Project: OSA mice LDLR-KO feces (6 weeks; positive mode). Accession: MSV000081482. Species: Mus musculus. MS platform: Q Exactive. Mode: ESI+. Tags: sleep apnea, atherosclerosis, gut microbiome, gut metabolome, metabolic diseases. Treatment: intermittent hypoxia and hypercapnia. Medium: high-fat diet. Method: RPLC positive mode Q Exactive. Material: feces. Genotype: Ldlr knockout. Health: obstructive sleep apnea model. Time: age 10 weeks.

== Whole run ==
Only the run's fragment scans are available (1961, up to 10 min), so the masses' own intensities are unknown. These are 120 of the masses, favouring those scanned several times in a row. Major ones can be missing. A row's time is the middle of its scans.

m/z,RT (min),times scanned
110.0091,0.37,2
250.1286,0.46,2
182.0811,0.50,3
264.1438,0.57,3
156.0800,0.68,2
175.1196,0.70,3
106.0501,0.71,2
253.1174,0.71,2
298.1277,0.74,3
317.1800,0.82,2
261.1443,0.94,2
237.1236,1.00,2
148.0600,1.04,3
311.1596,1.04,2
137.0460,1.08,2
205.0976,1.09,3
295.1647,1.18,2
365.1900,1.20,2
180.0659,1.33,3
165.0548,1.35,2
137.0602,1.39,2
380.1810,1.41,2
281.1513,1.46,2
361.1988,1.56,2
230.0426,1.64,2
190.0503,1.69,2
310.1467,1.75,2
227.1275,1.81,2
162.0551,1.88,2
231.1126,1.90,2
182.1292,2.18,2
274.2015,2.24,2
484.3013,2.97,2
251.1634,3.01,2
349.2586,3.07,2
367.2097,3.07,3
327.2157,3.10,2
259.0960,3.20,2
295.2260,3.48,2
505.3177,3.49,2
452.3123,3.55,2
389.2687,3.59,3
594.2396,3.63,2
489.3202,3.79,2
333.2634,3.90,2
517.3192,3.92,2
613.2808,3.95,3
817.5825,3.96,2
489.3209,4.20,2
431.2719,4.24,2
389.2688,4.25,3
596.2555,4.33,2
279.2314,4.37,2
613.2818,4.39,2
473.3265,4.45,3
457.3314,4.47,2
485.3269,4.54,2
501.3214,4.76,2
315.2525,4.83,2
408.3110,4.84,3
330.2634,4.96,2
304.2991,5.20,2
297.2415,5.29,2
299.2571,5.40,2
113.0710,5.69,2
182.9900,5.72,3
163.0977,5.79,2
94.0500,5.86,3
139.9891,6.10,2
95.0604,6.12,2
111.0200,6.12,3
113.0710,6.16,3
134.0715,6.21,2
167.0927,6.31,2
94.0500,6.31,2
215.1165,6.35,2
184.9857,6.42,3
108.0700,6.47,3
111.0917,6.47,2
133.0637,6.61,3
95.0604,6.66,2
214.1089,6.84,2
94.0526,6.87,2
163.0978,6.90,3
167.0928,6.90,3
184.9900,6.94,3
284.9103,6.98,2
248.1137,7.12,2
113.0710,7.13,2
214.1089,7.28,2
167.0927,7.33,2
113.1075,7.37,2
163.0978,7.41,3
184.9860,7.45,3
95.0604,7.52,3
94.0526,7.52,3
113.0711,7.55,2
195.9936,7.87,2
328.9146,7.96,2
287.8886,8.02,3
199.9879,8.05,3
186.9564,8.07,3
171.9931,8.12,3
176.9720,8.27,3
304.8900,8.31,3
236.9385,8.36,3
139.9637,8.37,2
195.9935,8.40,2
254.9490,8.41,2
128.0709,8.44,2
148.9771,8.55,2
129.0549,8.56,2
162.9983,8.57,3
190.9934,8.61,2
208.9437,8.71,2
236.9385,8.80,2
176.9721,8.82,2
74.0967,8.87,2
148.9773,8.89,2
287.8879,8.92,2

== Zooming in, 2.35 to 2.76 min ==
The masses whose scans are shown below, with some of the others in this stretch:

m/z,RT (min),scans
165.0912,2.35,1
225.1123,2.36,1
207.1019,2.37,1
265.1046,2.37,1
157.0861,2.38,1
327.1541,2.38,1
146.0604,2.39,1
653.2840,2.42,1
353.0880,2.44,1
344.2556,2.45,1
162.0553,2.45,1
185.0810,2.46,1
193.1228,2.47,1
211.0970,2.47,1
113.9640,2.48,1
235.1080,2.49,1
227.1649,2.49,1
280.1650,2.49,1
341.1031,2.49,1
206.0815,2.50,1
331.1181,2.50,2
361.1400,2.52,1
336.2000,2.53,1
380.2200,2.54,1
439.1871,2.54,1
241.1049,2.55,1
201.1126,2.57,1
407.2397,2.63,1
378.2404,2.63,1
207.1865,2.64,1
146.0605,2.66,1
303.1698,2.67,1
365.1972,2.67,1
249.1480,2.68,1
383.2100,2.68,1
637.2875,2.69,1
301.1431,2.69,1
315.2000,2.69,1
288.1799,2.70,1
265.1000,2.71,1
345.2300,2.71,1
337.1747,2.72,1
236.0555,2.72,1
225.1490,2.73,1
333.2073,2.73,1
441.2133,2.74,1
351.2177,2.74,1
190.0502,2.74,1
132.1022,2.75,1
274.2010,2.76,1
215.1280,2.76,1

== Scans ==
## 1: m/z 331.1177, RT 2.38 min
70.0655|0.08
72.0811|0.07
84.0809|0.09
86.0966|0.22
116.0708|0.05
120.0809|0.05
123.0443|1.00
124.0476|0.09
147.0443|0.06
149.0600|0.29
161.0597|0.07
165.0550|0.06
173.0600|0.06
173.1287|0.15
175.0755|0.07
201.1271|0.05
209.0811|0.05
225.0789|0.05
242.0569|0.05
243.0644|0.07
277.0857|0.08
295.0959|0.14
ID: Precursor loses 2 H2O to 295.0959. Fragments with one fitting formula: 86.0966 C5H12N+, 84.0809 C5H10N+, 72.0811 C4H10N+, 70.0655 C4H8N+. Formula candidates: C10H25N2O6P2+, score 0.12.

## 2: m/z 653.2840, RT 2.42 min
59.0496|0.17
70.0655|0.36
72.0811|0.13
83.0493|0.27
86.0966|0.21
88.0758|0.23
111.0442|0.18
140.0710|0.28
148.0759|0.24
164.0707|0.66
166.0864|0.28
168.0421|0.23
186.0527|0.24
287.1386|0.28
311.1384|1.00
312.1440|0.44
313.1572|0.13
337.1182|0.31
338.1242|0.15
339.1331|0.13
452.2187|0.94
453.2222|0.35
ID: Fragments with one fitting formula: 88.0758 C4H10NO+, 86.0966 C5H12N+, 72.0811 C4H10N+, 70.0655 C4H8N+, 59.0496 C3H7O+.

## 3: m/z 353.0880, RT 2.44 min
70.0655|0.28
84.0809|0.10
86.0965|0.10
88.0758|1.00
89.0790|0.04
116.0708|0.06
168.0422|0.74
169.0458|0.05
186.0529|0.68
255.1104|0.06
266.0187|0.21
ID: Likely metal adduct ion. Confidence 0.54.

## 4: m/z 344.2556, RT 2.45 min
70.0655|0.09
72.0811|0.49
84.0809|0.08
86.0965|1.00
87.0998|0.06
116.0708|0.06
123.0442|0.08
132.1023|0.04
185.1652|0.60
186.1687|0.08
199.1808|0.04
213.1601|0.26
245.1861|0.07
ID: Ion C17H34N3O4+, likely [M+H]+ of C17H33N3O4; structure open. Confidence 0.98.
Ranked candidates for C17H33N3O4 [M+H]+: 0.06 Val-Ile-Ile, CCC(C)C(NC(=O)C(NC(=O)C(N)C(C)C)C(C)CC)C(=O)O | 0.04 Val-Ile-Leu, CCC(C)C(NC(=O)C(N)C(C)C)C(=O)NC(CC(C)C)C(=O)O | 0.03 Val-Leu-Ile, CCC(C)C(NC(=O)C(CC(C)C)NC(=O)C(N)C(C)C)C(=O)O | 0.87 something else
Fragment ions: 70.0655 = C4H8N+ | 72.0811 = C4H10N+ | 84.0809 = C5H10N+ | 86.0965 = C5H12N+ | 116.0708 = C5H10NO2+ | 123.0442 = C7H7O2+ | 132.1023 = C6H14NO2+ | 185.1652 = C10H21N2O+ loss of C7H13NO3 | 199.1808 = C11H23N2O+ loss of C6H11NO3 | 213.1601 = C11H21N2O2+ loss of C6H13NO2 | 245.1861 = C12H25N2O3+ loss of C5H9NO

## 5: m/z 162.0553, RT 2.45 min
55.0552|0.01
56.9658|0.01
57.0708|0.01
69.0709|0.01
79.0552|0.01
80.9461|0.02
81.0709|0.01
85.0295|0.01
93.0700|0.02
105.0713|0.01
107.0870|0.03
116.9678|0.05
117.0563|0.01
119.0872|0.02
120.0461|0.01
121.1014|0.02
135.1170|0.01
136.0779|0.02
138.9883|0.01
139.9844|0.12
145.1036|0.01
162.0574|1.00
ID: Fragments with one fitting formula: 85.0295 C4H5O2+, 81.0709 C6H9+, 79.0552 C6H7+, 69.0709 C5H9+, 55.0552 C4H7+.

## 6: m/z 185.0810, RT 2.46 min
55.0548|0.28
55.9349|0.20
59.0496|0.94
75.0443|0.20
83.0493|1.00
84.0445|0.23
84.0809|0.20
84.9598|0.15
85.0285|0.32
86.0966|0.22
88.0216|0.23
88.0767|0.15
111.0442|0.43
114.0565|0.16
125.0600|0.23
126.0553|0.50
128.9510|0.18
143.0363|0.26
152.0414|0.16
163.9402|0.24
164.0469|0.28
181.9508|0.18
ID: Precursor loses C2H4O2 to 125.0600. Fragments with one fitting formula: 85.0285 C4H5O2+, 75.0443 C3H7O2+, 59.0496 C3H7O+, 55.0548 C4H7+.

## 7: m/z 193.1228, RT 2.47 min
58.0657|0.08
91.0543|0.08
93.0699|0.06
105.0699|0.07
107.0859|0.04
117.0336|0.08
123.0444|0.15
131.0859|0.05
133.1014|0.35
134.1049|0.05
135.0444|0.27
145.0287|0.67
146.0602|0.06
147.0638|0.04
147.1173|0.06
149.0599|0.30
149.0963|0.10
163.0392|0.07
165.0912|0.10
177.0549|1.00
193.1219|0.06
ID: Ion formula C12H17O2+; adduct and structure open. Some main peaks are unassigned, so the spectrum may be mixed.

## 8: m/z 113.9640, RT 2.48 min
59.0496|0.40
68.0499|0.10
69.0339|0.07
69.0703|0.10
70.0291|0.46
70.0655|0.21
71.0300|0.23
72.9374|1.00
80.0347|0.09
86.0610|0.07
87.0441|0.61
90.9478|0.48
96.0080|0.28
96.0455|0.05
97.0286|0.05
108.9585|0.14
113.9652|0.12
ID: Reads as iron adduct ion (FeC2H4NO+). Confidence 0.97.

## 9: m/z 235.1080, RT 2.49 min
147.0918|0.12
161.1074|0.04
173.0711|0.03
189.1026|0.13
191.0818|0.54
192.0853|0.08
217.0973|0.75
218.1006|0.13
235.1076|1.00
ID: [M+H]+ of C12H14N2O3; best candidate, uncertain: 4-(2-hydroxyethyl)-6,7-dimethyl-1H-quinoxaline-2,3-dione, Cc1cc2[nH]c(=O)c(=O)n(CCO)c2cc1C. Confidence 0.56.
Ranked candidates for C12H14N2O3 [M+H]+: 0.56 4-(2-hydroxyethyl)-6,7-dimethyl-1H-quinoxaline-2,3-dione, Cc1cc2[nH]c(=O)c(=O)n(CCO)c2cc1C | 0.44 something else
Fragment ions: 147.0918 = C9H11N2+ loss of C3H4O3 | 161.1074 = C10H13N2+ loss of C2H2O3 | 173.0711 = C10H9N2O+ loss of C2H6O2 | 189.1026 = C11H13N2O+ loss of CH2O2 | 191.0818 = C10H11N2O2+ loss of C2H4O | 217.0973 = C12H13N2O2+ loss of H2O | 235.1076 = C12H15N2O3+ (precursor)

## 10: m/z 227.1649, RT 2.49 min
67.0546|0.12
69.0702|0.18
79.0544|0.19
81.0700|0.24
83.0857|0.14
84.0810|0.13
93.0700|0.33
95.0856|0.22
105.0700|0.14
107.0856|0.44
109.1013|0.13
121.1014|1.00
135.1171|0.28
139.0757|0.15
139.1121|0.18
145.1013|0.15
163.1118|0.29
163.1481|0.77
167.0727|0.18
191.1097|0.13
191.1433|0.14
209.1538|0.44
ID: Precursor loses H2O to 209.1538, 2 H2O to 191.1433, CH2O2 + H2O to 163.1481. Fragments with one fitting formula: 163.1481 C12H19+, 135.1171 C10H15+, 109.1013 C8H13+, 107.0856 C8H11+, 95.0856 C7H11+, 93.0700 C7H9+, 83.0857 C6H11+, 81.0700 C6H9+, 79.0544 C6H7+, 69.0702 C5H9+, 67.0546 C5H7+.

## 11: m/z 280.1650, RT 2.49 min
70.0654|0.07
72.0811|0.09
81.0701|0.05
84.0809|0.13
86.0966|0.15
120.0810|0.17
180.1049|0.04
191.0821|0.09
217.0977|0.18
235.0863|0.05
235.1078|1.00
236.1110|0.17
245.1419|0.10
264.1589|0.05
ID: Precursor loses C2H7N to 235.1078. Fragments with one fitting formula: 120.0810 C8H10N+, 86.0966 C5H12N+, 84.0809 C5H10N+, 72.0811 C4H10N+, 70.0654 C4H8N+. Formula candidates: C14H22N3O3+, score 0.28.

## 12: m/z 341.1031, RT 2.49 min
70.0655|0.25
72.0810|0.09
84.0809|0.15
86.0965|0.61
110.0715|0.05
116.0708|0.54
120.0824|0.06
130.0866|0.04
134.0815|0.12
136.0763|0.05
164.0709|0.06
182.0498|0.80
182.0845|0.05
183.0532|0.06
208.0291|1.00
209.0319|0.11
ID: Fragments with one fitting formula: 134.0815 C5H12NO3+, 116.0708 C5H10NO2+, 86.0965 C5H12N+, 84.0809 C5H10N+, 72.0810 C4H10N+, 70.0655 C4H8N+.

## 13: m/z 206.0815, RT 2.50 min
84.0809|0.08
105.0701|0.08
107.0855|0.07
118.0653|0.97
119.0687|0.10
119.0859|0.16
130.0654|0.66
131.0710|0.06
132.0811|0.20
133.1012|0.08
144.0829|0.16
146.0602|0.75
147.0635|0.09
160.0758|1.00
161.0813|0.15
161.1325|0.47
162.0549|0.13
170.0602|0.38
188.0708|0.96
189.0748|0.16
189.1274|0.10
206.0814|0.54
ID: C11H11NO3, [M+H]+: Indolelactic acid or an isomer (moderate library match). O=C(O)C(O)Cc1c[nH]c2ccccc12.
Fragment ions: 118.0653 = C8H8N+ loss of C3H4O3 | 130.0654 = C9H8N+ loss of C2H4O3 | 132.0811 = C9H10N+ loss of C2H2O3 | 146.0602 = C9H8NO+ loss of C2H4O2 | 160.0758 = C10H10NO+ loss of CH2O2 | 170.0602 = C11H8NO+ loss of 2 H2O | 188.0708 = C11H10NO2+ loss of H2O | 206.0814 = C11H12NO3+ (precursor)

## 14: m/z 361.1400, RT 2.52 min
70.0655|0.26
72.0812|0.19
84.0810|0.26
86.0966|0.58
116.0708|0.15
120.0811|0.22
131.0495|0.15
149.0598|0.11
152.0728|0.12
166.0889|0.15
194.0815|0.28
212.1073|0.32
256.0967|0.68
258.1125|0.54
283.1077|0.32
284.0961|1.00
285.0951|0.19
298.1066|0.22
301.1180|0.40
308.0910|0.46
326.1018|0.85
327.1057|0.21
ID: Precursor loses H2O + NH3 to 326.1018, C2H4O2 to 301.1180. Fragments with one fitting formula: 120.0811 C8H10N+, 116.0708 C5H10NO2+, 86.0966 C5H12N+, 84.0810 C5H10N+, 72.0812 C4H10N+, 70.0655 C4H8N+.

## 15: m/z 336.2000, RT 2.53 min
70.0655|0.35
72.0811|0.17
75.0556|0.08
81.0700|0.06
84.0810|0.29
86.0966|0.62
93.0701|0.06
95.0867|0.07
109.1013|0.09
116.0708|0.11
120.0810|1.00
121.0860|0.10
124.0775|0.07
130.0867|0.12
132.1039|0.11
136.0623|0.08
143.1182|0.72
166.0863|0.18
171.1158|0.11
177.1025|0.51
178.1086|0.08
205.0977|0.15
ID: Fragments with one fitting formula: 120.0810 C8H10N+, 116.0708 C5H10NO2+, 109.1013 C8H13+, 95.0867 C7H11+, 93.0701 C7H9+, 86.0966 C5H12N+, 84.0810 C5H10N+, 81.0700 C6H9+, 75.0556 C2H7N2O+, 72.0811 C4H10N+, 70.0655 C4H8N+.

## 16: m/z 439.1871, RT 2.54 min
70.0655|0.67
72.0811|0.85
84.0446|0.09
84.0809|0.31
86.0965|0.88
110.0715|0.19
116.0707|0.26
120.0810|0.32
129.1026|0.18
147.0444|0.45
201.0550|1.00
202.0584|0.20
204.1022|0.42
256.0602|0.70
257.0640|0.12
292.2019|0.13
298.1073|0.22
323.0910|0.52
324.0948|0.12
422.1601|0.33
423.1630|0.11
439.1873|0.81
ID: Precursor loses NH3 to 422.1601. Fragments with one fitting formula: 120.0810 C8H10N+, 116.0707 C5H10NO2+, 86.0965 C5H12N+, 84.0809 C5H10N+, 84.0446 C4H6NO+, 72.0811 C4H10N+, 70.0655 C4H8N+.

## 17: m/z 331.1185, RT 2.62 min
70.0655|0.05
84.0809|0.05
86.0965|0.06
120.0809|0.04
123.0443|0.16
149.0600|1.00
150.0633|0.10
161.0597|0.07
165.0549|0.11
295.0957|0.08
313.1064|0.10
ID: Ion C18H19O6+, likely [M+H]+ of C18H18O6; structure open. Confidence 0.96.
Ranked candidates for C18H18O6 [M+H]+: 0.13 3,4-bis[(3,4-dihydroxyphenyl)methyl]oxolan-2-one, O=C1OCC(Cc2ccc(O)c(O)c2)C1Cc1ccc(O)c(O)c1 | 0.06 O=C1OCC(Cc2cc(O)cc(O)c2)C1Cc1cc(O)cc(O)c1 (in silico) | 0.81 something else
Fragment ions: 123.0443 = C7H7O2+ | 149.0600 = C9H9O2+ loss of C9H10O4 | 161.0597 = C10H9O2+ loss of C8H10O4 | 165.0549 = C9H9O3+ loss of C9H10O3 | 295.0957 = C18H15O4+ loss of 2 H2O | 313.1064 = C18H17O5+ loss of H2O

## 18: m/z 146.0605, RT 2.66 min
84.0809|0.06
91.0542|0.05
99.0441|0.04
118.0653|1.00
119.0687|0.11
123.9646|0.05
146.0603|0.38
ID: Ion formula C9H8NO+; adduct and structure open. Confidence 1.00.
Fragment ions: 91.0542 = C7H7+ loss of C2HNO | 118.0653 = C8H8N+ loss of CO | 146.0603 = C9H8NO+ (precursor)

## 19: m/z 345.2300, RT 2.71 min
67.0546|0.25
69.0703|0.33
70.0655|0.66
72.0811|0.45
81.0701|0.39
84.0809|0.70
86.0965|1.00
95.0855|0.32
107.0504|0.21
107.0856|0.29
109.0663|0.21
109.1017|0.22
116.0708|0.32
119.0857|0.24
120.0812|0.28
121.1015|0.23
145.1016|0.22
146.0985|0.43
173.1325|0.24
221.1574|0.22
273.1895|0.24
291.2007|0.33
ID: Fragments with one fitting formula: 173.1325 C13H17+, 145.1016 C11H13+, 120.0812 C8H10N+, 119.0857 C9H11+, 116.0708 C5H10NO2+, 109.1017 C8H13+, 107.0856 C8H11+, 107.0504 C7H7O+, 95.0855 C7H11+, 86.0965 C5H12N+, 84.0809 C5H10N+, 81.0701 C6H9+, 72.0811 C4H10N+, 70.0655 C4H8N+, 69.0703 C5H9+, 67.0546 C5H7+.

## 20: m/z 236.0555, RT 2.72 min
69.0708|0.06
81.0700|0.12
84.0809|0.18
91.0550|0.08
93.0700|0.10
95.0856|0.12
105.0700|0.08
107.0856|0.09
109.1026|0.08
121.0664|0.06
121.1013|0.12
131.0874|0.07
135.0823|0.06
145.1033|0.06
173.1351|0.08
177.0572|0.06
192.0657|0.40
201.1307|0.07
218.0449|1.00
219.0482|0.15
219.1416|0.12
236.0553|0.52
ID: Tentative composition C11H10NO5+. Confidence 0.69.
Ranked candidates for C11H9NO5 [M+H]+: 0.18 4-[[(Z)-3-carboxyprop-2-enoyl]amino]benzoic acid, O=C(O)C=CC(=O)Nc1ccc(C(=O)O)cc1 | 0.82 something else
Fragment ions: 91.0550 = C7H7+ loss of C4H3NO5 | 105.0700 = C8H9+ loss of C3HNO5 | 192.0657 = C10H10NO3+ loss of CO2 | 218.0449 = C11H8NO4+ loss of H2O | 236.0553 = C11H10NO5+ (precursor)

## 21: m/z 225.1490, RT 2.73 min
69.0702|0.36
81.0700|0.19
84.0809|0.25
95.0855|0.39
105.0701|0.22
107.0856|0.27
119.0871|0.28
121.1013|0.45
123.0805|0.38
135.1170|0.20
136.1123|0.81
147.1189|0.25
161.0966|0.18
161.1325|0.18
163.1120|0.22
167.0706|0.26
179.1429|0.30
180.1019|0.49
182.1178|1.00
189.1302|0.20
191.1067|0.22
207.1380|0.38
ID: Precursor loses H2O to 207.1380, CH2O2 to 179.1429, CH2O2 + H2O to 161.1325. Fragments with one fitting formula: 161.1325 C12H17+, 135.1170 C10H15+, 107.0856 C8H11+, 105.0701 C8H9+, 95.0855 C7H11+, 81.0700 C6H9+, 69.0702 C5H9+.

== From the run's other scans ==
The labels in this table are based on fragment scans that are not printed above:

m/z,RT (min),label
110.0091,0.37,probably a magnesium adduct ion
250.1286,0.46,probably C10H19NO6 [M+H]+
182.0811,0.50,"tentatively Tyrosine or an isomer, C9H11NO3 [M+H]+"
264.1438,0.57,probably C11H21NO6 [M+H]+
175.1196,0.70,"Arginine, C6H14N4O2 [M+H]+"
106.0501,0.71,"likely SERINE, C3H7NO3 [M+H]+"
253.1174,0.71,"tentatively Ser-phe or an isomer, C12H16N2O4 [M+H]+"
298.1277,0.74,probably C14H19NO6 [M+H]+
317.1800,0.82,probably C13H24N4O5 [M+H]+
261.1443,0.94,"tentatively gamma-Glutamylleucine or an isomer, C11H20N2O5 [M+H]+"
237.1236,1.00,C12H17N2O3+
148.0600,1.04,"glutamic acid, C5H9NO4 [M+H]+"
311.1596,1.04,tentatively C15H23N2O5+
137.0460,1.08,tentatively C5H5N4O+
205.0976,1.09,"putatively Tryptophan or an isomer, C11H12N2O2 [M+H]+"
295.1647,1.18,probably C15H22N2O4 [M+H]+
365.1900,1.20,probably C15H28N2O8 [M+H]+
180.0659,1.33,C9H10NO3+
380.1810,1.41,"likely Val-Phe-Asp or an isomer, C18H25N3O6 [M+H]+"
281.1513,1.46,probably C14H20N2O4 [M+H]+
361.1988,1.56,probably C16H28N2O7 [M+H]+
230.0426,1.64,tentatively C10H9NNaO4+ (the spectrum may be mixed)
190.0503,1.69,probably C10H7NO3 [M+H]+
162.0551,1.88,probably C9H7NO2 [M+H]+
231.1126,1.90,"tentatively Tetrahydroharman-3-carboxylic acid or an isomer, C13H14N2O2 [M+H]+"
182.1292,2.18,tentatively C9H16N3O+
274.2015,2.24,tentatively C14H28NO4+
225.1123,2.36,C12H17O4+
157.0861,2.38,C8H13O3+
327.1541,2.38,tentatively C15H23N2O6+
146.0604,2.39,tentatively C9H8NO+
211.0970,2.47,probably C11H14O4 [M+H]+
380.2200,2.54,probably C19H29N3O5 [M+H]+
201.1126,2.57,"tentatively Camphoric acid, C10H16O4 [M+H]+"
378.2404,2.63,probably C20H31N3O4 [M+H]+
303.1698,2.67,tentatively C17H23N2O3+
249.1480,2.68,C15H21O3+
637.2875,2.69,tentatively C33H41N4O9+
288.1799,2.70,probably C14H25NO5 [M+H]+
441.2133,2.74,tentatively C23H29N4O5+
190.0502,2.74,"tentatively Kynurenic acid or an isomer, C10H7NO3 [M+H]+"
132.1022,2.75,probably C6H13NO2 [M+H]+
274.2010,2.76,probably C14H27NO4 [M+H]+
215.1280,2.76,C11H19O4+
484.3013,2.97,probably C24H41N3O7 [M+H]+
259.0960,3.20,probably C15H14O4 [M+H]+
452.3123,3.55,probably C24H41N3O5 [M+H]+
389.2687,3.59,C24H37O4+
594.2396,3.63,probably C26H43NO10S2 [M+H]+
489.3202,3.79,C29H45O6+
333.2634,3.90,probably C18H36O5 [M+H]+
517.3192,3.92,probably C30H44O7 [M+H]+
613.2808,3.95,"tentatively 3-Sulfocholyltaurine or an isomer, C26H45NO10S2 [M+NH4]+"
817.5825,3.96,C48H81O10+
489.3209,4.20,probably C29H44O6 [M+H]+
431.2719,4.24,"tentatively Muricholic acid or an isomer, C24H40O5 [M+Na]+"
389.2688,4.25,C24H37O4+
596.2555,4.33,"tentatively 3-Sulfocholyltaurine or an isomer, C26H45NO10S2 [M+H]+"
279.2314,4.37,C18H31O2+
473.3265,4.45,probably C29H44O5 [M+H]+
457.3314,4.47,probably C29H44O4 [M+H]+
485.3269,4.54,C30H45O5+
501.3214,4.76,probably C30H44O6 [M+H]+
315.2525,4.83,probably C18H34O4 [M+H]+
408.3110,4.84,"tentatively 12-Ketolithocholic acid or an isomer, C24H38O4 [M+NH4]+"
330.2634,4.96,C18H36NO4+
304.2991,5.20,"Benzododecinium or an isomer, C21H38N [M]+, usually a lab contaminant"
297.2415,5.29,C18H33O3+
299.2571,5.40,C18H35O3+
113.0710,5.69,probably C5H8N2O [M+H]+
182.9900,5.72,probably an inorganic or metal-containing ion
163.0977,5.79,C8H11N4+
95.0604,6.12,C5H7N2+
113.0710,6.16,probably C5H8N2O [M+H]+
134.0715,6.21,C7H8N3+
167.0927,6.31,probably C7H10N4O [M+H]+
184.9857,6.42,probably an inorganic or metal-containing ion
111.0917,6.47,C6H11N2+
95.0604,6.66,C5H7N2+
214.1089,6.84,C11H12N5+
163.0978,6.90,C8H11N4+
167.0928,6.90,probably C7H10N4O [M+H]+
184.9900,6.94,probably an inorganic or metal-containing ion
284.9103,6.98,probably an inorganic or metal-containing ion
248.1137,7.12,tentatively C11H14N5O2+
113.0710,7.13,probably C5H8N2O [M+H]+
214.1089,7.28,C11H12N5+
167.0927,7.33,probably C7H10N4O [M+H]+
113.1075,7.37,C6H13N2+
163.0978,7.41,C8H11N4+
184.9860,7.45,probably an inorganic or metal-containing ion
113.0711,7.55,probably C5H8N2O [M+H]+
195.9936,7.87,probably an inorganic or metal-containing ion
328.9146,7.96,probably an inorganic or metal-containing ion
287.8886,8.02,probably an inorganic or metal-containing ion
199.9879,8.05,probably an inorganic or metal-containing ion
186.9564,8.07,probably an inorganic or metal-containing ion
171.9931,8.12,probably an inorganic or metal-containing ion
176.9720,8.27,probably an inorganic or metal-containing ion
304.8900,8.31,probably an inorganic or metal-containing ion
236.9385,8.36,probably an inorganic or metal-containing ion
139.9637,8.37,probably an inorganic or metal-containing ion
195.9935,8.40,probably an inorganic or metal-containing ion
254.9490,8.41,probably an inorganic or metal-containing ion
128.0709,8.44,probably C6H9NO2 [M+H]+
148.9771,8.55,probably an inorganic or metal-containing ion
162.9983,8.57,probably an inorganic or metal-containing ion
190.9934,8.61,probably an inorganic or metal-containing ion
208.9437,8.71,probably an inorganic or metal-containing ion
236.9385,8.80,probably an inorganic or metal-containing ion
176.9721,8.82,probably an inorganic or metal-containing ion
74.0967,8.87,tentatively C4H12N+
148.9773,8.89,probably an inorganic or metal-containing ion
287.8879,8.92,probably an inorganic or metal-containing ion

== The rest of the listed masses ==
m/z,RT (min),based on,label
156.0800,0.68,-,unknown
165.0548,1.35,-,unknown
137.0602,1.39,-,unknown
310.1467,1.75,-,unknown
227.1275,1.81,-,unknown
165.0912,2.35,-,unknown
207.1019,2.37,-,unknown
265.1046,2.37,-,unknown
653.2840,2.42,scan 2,unknown
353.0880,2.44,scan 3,probably a metal adduct ion
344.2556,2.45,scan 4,probably C17H33N3O4 [M+H]+
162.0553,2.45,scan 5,unknown
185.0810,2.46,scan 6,unknown
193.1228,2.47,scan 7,probably C12H17O2+ (the spectrum may be mixed)
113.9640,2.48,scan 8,probably an iron adduct ion
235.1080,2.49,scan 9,"tentatively 4-(2-hydroxyethyl)-6,7-dimethyl-1H-quinoxaline-2,3-dione, C12H14N2O3 [M+H]+"
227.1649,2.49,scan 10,unknown
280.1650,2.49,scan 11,unknown
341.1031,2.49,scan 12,unknown
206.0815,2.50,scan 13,"tentatively Indolelactic acid or an isomer, C11H11NO3 [M+H]+"
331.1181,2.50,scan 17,probably C18H18O6 [M+H]+
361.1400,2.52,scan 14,unknown
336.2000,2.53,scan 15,unknown
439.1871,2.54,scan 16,unknown
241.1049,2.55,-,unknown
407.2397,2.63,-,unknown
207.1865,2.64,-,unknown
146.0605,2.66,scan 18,C9H8NO+
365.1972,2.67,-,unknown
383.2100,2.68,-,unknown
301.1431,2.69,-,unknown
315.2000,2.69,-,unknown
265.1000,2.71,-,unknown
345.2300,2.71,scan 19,unknown
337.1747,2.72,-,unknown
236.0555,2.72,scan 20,tentatively C11H10NO5+
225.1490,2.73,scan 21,unknown
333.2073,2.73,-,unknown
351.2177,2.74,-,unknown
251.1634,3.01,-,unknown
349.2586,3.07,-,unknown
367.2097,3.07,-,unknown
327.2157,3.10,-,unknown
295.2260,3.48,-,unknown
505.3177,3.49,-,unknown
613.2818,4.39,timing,probably [M+NH4]+ of the molecule that gives 596.2555 (tentatively 3-Sulfocholyltaurine or an isomer)
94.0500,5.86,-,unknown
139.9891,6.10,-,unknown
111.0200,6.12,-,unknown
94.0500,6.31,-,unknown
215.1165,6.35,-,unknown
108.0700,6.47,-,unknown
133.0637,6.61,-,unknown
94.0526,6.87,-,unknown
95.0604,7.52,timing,probably [M+H-H2O]+ of the molecule that gives 113.0711 (C5H8N2O)
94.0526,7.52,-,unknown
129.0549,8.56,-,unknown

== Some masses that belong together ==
- At 4.33 min, 2 masses probably come from one molecule, tentatively 3-Sulfocholyltaurine or an isomer (C26H45NO10S2): 596.2555 [M+H]+ and 613.2818 [M+NH4]+.
- At 7.55 min, 2 masses probably come from one molecule, C5H8N2O: 113.0711 [M+H]+ and 95.0604 [M+H-H2O]+.